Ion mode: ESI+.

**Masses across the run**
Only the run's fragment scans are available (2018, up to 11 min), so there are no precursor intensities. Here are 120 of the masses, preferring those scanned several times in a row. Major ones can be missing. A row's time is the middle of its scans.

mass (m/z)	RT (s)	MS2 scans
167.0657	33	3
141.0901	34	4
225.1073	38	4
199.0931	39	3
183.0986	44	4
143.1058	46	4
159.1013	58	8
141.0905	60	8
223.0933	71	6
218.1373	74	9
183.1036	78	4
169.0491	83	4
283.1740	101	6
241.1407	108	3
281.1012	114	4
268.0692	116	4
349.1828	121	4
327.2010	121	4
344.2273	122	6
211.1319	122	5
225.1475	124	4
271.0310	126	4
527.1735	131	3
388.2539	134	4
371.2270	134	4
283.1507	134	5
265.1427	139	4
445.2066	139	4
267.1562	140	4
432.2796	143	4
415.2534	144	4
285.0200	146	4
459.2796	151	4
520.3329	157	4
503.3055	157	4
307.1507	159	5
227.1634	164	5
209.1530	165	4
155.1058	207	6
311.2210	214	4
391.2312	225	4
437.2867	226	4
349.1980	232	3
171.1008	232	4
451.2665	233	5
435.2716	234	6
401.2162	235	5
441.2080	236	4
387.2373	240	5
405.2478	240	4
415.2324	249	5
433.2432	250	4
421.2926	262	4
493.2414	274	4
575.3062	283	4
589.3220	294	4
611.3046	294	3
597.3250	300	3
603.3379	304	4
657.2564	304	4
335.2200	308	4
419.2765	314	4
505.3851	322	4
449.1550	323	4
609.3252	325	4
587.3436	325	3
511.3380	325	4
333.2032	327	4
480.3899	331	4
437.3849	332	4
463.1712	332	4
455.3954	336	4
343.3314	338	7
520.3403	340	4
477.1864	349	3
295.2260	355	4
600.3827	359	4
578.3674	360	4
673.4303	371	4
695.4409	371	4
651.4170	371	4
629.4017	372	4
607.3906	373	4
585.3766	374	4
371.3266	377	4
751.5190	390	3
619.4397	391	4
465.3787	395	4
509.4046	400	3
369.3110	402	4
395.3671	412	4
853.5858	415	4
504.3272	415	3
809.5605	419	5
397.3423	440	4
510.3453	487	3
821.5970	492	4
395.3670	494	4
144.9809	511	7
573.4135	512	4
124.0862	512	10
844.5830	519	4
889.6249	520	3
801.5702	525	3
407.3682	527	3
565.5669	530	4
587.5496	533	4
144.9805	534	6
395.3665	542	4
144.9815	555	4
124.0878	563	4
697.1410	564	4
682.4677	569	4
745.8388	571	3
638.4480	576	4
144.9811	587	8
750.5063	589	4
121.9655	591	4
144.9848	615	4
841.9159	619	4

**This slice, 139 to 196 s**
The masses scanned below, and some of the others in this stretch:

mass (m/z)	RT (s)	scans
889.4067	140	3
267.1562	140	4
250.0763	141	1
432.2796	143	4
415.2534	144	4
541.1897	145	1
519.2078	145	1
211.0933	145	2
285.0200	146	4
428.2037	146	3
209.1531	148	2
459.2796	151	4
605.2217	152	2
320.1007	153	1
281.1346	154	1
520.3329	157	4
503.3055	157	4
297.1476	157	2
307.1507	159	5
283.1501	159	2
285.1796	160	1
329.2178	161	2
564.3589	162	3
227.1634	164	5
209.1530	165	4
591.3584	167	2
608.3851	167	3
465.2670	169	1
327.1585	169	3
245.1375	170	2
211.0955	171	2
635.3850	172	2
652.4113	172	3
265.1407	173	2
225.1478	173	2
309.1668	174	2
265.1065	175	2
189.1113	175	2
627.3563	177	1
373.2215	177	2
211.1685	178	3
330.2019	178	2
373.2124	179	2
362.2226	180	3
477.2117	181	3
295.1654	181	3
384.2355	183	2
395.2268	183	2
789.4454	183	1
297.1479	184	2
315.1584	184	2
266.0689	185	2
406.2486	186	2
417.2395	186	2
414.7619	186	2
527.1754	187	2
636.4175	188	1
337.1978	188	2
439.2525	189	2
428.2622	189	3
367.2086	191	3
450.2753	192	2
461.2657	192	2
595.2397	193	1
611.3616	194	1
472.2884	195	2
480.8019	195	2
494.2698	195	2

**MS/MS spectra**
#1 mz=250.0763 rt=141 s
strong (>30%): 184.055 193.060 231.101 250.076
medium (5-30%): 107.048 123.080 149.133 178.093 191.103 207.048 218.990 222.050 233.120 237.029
Not annotated.

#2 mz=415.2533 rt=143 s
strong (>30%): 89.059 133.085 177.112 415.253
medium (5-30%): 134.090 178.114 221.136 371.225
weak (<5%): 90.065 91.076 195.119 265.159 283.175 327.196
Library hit: Nonaethylene glycol; C18H38O10; [M+H]+; O(CCO)CCOCCOCCOCCOCCOCCOCCOCCO. (Organic oxygen compounds > Organooxygen compounds).
Assigned peaks: 415.253 = C18H39O10+ precursor; 283.175 = C12H27O7+ (piece *OCCOCCOCCOCCOCCOCCO); 177.112 = C8H17O4+ (piece *CCOCCOCCOCCO); 133.085 = C6H13O3+ (piece *CCOCCOCCO); 91.076 = C4H11O2+ (piece *CCOCCO); 89.059 = C4H9O2+ (piece *CCOCCO)

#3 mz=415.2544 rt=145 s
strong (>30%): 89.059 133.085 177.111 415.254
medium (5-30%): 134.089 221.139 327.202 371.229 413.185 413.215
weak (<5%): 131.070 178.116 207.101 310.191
[M+H]+ of C18H38O10. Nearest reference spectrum Nonaethylene glycol, C(COCCOCCO)OCCOCCOCCOCCOCCOCCO; the fit is partial, so an isomer is as likely. Compound class: Organic oxygen compounds / Organooxygen compounds.
Assigned peaks: 415.254 = C18H39O10+ precursor; 327.202 = C14H31O8+; 177.111 = C8H17O4+; 133.085 = C6H13O3+; 131.070 = C6H11O3+; 89.059 = C4H9O2+

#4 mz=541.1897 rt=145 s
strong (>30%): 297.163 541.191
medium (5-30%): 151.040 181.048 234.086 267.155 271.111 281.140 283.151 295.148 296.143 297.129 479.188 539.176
Best ion formula, uncertain: C23H34NaO13+. This scan alone may not settle the call.
Assigned peaks: 541.191 = C23H34NaO13+ precursor; 479.188 = C22H32NaO10+; 297.163 = C23H21+; 295.148 = C23H19+; 283.151 = C13H24NaO5+; 271.111 = C20H15O+; 234.086 = C11H15NaO4+•; 181.048 = C7H10NaO4+; 151.040 = C8H7O3+

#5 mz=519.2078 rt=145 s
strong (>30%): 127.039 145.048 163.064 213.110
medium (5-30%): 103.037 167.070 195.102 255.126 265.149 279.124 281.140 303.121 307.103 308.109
Ion formula C23H35O13+; adduct and structure open. This scan alone may not settle the call. Much of the strong signal is not assigned to this ion.

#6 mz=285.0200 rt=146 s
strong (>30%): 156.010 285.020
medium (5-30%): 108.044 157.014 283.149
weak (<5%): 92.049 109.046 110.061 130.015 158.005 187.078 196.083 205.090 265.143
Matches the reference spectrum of Sulfachloropyridazine. Formula C10H9ClN4O2S, ion [M+H]+, structure Nc1ccc(S(=O)(=O)Nc2ccc(Cl)nn2)cc1. Could also be Sulfaclozine (Nc1ccc(S(=O)(=O)Nc2cncc(Cl)n2)cc1).
Assigned peaks: 285.020 = C10H10ClN4O2S+ precursor; 156.010 = C6H6NO2S+; 110.061 = C6H8NO+; 108.044 = C6H6NO+; 92.049 = C6H6N+

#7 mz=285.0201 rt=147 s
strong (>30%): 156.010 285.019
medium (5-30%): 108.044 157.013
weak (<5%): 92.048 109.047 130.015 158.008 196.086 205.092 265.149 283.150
C10H9ClN4O2S, seen as [M+H]+; assigned to Sulfachloropyridazine, Nc1ccc(S(=O)(=O)Nc2ccc(Cl)nn2)cc1. Class: Benzene and substituted derivatives.
Assigned peaks: 285.019 = C10H10ClN4O2S+ precursor; 156.010 = C6H6NO2S+ (piece *S(=O)(=O)c1ccc(N)cc1); 108.044 = C6H6NO+
Ranked candidates for C10H9ClN4O2S [M+H]+: Sulfachloropyridazine, Nc1ccc(S(=O)(=O)Nc2ccc(Cl)nn2)cc1 (90%); Sulfaclozine, Nc1ccc(S(=O)(=O)Nc2cncc(Cl)n2)cc1 (4%); other (6%)

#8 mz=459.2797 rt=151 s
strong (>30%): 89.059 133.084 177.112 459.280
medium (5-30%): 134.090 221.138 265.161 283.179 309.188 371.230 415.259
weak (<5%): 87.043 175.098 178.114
C20H42O11, seen as [M+H]+. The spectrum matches decaethylene glycol, OCCOCCOCCOCCOCCOCCOCCOCCOCCOCCO (MSI level 2). (Organooxygen compounds).
Assigned peaks: 459.280 = C20H43O11+ precursor; 221.138 = C10H21O5+ (piece *CCOCCOCCOCCOCCO); 177.112 = C8H17O4+ (piece *CCOCCOCCOCCO); 89.059 = C4H9O2+ (piece *CCOCCO)

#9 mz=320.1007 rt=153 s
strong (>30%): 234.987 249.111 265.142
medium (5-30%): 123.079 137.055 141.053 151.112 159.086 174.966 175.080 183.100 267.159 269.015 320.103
No annotation.

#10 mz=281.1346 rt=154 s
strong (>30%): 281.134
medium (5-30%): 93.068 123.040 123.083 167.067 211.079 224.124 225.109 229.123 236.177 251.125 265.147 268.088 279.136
Mass differences fit CH2O to 251.125.

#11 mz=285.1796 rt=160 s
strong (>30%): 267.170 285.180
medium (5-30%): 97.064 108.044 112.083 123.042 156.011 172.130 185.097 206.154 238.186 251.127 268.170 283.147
Best ion formula, uncertain: C14H25N2O4+. This scan alone may not settle the call.
Assigned peaks: 285.180 = C14H25N2O4+ precursor; 267.170 = C14H23N2O3+; 206.154 = C13H20NO+; 108.044 = C6H6NO+; 97.064 = C6H9O+

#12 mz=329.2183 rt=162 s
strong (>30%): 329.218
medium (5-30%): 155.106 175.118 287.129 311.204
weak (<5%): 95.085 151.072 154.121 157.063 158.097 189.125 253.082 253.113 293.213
Ion formula C15H29N4O4+; adduct and structure open. Class: Carboxylic acids and derivatives.
Assigned peaks: 329.218 = C15H29N4O4+ precursor; 175.118 = C6H15N4O2+; 158.097 = C11H12N+; 157.063 = C9H7N3+•; 155.106 = C9H15O2+; 151.072 = C4H11N2O4+; 95.085 = C7H11+

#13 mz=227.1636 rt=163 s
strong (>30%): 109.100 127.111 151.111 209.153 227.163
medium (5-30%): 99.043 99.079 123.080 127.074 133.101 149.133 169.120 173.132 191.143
C13H23O3+; most likely C13H22O3 as [M+H]+. No structure assigned.
Assigned peaks: 227.163 = C13H23O3+ precursor; 209.153 = C13H21O2+; 191.143 = C13H19O+; 173.132 = C13H17+; 151.111 = C10H15O+; 149.133 = C11H17+; 133.101 = C10H13+; 127.111 = C8H15O+; 127.074 = C7H11O2+; 123.080 = C8H11O+; 109.100 = C8H13+; 99.043 = C5H7O2+
Ranked candidates for C13H22O3 [M+H]+: 6,6-dimethyl-2,5,10-undecanetrione, CC(=O)CCCC(C)(C)C(=O)CCC(C)=O (19%); other (81%)

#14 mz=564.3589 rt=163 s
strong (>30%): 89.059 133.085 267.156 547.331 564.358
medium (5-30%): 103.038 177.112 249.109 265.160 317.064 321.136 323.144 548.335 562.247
C24H50O13, seen as [M+NH4]+; assigned to dodecaethylene glycol, OCCOCCOCCOCCOCCOCCOCCOCCOCCOCCOCCOCCO.
Assigned peaks: 564.358 = C24H54NO13+ precursor; 547.331 = C24H51O13+; 177.112 = C8H17O4+ (piece *CCOCCOCCOCCO); 133.085 = C6H13O3+ (piece *CCOCCOCCO); 89.059 = C4H9O2+ (piece *CCOCCO)
Ranked candidates for C24H50O13 [M+NH4]+: dodecaethylene glycol, OCCOCCOCCOCCOCCOCCOCCOCCOCCOCCOCCOCCO (94%); other (6%)

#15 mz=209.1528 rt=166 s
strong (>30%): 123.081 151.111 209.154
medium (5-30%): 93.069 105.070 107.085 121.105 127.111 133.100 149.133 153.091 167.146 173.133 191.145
Appears at about the same time as scan 13, and the two masses fit one molecule, C13H22O3, as [M+H]+ there and [M+H-H2O]+ here. That would make the ion C13H21O2+.
Assigned peaks: 209.154 = C13H21O2+ precursor; 153.091 = C9H13O2+; 151.111 = C10H15O+; 149.133 = C11H17+; 127.111 = C8H15O+; 123.081 = C8H11O+; 107.085 = C8H11+; 105.070 = C8H9+; 93.069 = C7H9+

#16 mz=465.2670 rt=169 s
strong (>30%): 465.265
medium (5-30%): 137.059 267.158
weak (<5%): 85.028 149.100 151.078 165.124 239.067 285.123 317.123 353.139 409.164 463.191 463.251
Fragments with one fitting formula: 85.028 C4H5O2+.

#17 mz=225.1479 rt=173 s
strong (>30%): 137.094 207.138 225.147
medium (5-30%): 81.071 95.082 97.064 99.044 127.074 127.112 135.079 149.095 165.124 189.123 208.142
Ion formula C13H21O3+; adduct and structure open.
Assigned peaks: 225.147 = C13H21O3+ precursor; 207.138 = C13H19O2+; 149.095 = C10H13O+; 127.112 = C8H15O+; 127.074 = C7H11O2+; 99.044 = C5H7O2+; 97.064 = C6H9O+
Ranked candidates for C13H20O3 [M+H]+: Annuionone A, CC(=O)CCC1C2(C)COC1(C)CC(=O)C2 (15%); 6,6-dimethylundec-3-ene-2,5,10-trione, CC(=O)C=CC(=O)C(C)(C)CCCC(C)=O (5%); CC(=O)C=CC12OC1(C)CC(O)CC2(C)C (4%); other (76%)

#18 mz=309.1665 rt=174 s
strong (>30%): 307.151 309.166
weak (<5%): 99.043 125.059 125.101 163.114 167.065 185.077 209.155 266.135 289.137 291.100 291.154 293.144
Best ion formula, uncertain: C15H26NaO5+. This scan alone may not settle the call.

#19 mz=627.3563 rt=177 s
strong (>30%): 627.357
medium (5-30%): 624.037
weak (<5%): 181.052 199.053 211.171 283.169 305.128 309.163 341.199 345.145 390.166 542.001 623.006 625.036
Best ion formula, uncertain: C27H56NaO14+. This ion alone may not settle the call.

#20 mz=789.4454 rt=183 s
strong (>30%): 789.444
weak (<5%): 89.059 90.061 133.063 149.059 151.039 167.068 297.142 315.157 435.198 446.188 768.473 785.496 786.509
Best ion formula, uncertain: C34H70NaO18+. This ion alone may not settle the call.

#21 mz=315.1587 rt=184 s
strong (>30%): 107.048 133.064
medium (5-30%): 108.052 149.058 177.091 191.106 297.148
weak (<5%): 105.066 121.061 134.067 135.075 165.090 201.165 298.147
Formula C19H22O4, ion [M+H]+. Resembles Platyphyllonol (c1(CCC(O)CC(=O)CCc2ccc(O)cc2)ccc(O)cc1) but not peak for peak; possibly an isomer. Compound class: Phenylpropanoids and polyketides > Diarylheptanoids.
Assigned peaks: 133.064 = C9H9O+; 107.048 = C7H7O+

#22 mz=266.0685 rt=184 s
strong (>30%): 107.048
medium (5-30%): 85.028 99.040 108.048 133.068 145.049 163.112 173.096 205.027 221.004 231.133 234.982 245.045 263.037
Fragments with one fitting formula: 145.049 C6H9O4+, 85.028 C4H5O2+.

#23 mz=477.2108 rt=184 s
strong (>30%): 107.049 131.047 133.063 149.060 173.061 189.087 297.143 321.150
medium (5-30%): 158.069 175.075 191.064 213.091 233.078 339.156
Ion formula C25H33O9+; adduct and structure open. This scan alone may not settle the call. Much of the strong signal is not assigned to this ion.

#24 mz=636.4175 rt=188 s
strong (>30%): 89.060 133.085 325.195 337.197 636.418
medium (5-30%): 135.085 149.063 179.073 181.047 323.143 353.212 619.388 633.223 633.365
Best ion formula, uncertain: C28H62NO14+. This scan alone may not settle the call.

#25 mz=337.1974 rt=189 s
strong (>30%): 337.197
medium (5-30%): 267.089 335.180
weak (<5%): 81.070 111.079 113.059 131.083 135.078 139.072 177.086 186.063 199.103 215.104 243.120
Fragments with one fitting formula: 81.070 C6H9+.

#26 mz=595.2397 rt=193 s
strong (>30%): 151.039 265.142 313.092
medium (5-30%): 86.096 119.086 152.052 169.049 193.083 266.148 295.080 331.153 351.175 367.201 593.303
C29H39O13+; most likely C29H38O13 as [M+H]+. No structure assigned.
Assigned peaks: 351.175 = C26H23O+; 331.153 = C19H23O5+; 313.092 = C14H17O8+; 295.080 = C14H15O7+; 265.142 = C15H21O4+; 169.049 = C8H9O4+; 151.039 = C8H7O3+; 119.086 = C9H11+
Ranked candidates for C29H38O13 [M+H]+: COc1cc(C(=O)OCC2OC(OC3CC4(C)COC(C)(C3)C4(O)C=CC(C)=CC(=O)O)C(O)C(O)C2O)ccc1O (31%); other (69%)

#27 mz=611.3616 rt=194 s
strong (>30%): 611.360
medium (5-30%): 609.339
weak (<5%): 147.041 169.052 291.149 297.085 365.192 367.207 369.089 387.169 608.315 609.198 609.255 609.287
Best ion formula, uncertain: C27H56NaO13+. This ion alone may not settle the call.

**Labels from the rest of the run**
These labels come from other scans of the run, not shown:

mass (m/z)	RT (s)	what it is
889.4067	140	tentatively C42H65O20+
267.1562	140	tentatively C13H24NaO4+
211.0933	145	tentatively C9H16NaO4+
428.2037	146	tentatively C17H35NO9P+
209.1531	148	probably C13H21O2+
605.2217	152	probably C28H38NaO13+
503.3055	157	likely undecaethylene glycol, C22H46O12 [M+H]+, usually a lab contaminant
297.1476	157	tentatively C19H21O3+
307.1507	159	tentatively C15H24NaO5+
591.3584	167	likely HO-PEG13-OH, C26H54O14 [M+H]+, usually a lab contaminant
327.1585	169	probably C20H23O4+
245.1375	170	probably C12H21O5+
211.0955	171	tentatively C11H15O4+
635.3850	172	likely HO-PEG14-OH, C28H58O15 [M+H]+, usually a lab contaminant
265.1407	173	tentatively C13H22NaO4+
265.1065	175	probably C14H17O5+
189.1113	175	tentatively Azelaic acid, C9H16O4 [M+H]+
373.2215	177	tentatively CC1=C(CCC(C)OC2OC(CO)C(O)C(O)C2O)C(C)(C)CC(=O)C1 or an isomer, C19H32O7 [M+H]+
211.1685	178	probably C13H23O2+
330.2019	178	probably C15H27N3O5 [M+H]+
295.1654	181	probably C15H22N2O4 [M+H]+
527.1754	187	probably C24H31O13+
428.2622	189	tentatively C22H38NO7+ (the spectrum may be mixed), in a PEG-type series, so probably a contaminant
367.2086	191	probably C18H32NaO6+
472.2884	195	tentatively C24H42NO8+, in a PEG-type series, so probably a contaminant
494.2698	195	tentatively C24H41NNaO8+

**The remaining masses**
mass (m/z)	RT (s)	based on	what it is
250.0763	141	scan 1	unlabelled
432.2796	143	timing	probably [M+NH4]+ of the molecule that gives 415.2534 (putatively Nonaethylene glycol), usually a lab contaminant
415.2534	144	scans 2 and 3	putatively Nonaethylene glycol, C18H38O10 [M+H]+, usually a lab contaminant
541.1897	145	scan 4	tentatively C23H34NaO13+
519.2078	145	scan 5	probably C23H35O13+ (the spectrum may be mixed)
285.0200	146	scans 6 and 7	putatively Sulfachloropyridazine or an isomer, C10H9ClN4O2S [M+H]+, often an added standard
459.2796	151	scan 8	putatively decaethylene glycol, C20H42O11 [M+H]+, usually a lab contaminant
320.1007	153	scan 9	unlabelled
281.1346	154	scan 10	unlabelled
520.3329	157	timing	probably [M+NH4]+ of the molecule that gives 503.3055 (likely undecaethylene glycol), usually a lab contaminant
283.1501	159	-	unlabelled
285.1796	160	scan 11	tentatively C14H25N2O4+
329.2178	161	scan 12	C15H29N4O4+
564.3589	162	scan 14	dodecaethylene glycol, C24H50O13 [M+NH4]+, usually a lab contaminant
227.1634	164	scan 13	probably C13H22O3 [M+H]+
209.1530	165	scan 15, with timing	probably [M+H-H2O]+ of the molecule that gives 227.1634 (C13H22O3)
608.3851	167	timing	probably [M+NH4]+ of the molecule that gives 591.3584 (likely HO-PEG13-OH), usually a lab contaminant
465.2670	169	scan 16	unlabelled
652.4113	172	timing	probably [M+NH4]+ of the molecule that gives 635.3850 (likely HO-PEG14-OH), usually a lab contaminant
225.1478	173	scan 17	C13H21O3+
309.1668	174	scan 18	tentatively C15H26NaO5+
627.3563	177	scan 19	tentatively C27H56NaO14+
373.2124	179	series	likely a PEG-type polymer or detergent, in a series with steps of C2H4O
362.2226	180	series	likely a PEG-type polymer or detergent, in a series with steps of C2H4O
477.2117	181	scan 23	probably C25H33O9+ (the spectrum may be mixed)
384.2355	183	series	likely a PEG-type polymer or detergent, in a series with steps of C2H4O
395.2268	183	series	likely a PEG-type polymer or detergent, in a series with steps of C2H4O
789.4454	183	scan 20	tentatively C34H70NaO18+
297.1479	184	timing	probably [M+H-H2O]+ of the molecule that gives 315.1584 (tentatively Platyphyllonol or an isomer)
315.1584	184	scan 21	tentatively Platyphyllonol or an isomer, C19H22O4 [M+H]+
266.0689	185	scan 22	unlabelled
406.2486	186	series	likely a PEG-type polymer or detergent, in a series with steps of C2H4O
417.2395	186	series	likely a PEG-type polymer or detergent, in a series with steps of C2H4O
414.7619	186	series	likely a PEG-type polymer or detergent, in a series with steps of C2H4O
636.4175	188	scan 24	tentatively C28H62NO14+
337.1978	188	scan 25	unlabelled
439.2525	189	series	likely a PEG-type polymer or detergent, in a series with steps of C2H4O
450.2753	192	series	likely a PEG-type polymer or detergent, in a series with steps of C2H4O
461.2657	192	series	likely a PEG-type polymer or detergent, in a series with steps of C2H4O
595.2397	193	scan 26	probably C29H38O13 [M+H]+
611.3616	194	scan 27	tentatively C27H56NaO13+
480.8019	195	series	likely a PEG-type polymer or detergent, in a series with steps of C2H4O

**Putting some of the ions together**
- At 144 s, 2 masses probably come from one molecule, putatively Nonaethylene glycol (C18H38O10), usually a lab contaminant: 415.2534 [M+H]+ and 432.2796 [M+NH4]+.
- At 157 s, 2 masses probably come from one molecule, likely undecaethylene glycol (C22H46O12), usually a lab contaminant: 503.3055 [M+H]+ and 520.3329 [M+NH4]+.
- At 164 s, 2 masses probably come from one molecule, C13H22O3: 227.1634 [M+H]+ and 209.1530 [M+H-H2O]+.
- At 167 s, 2 masses probably come from one molecule, likely HO-PEG13-OH (C26H54O14), usually a lab contaminant: 591.3584 [M+H]+ and 608.3851 [M+NH4]+.
- At 172 s, 2 masses probably come from one molecule, likely HO-PEG14-OH (C28H58O15), usually a lab contaminant: 635.3850 [M+H]+ and 652.4113 [M+NH4]+.
- At 184 s, 2 masses probably come from one molecule, tentatively Platyphyllonol or an isomer (C19H22O4): 315.1584 [M+H]+ and 297.1479 [M+H-H2O]+.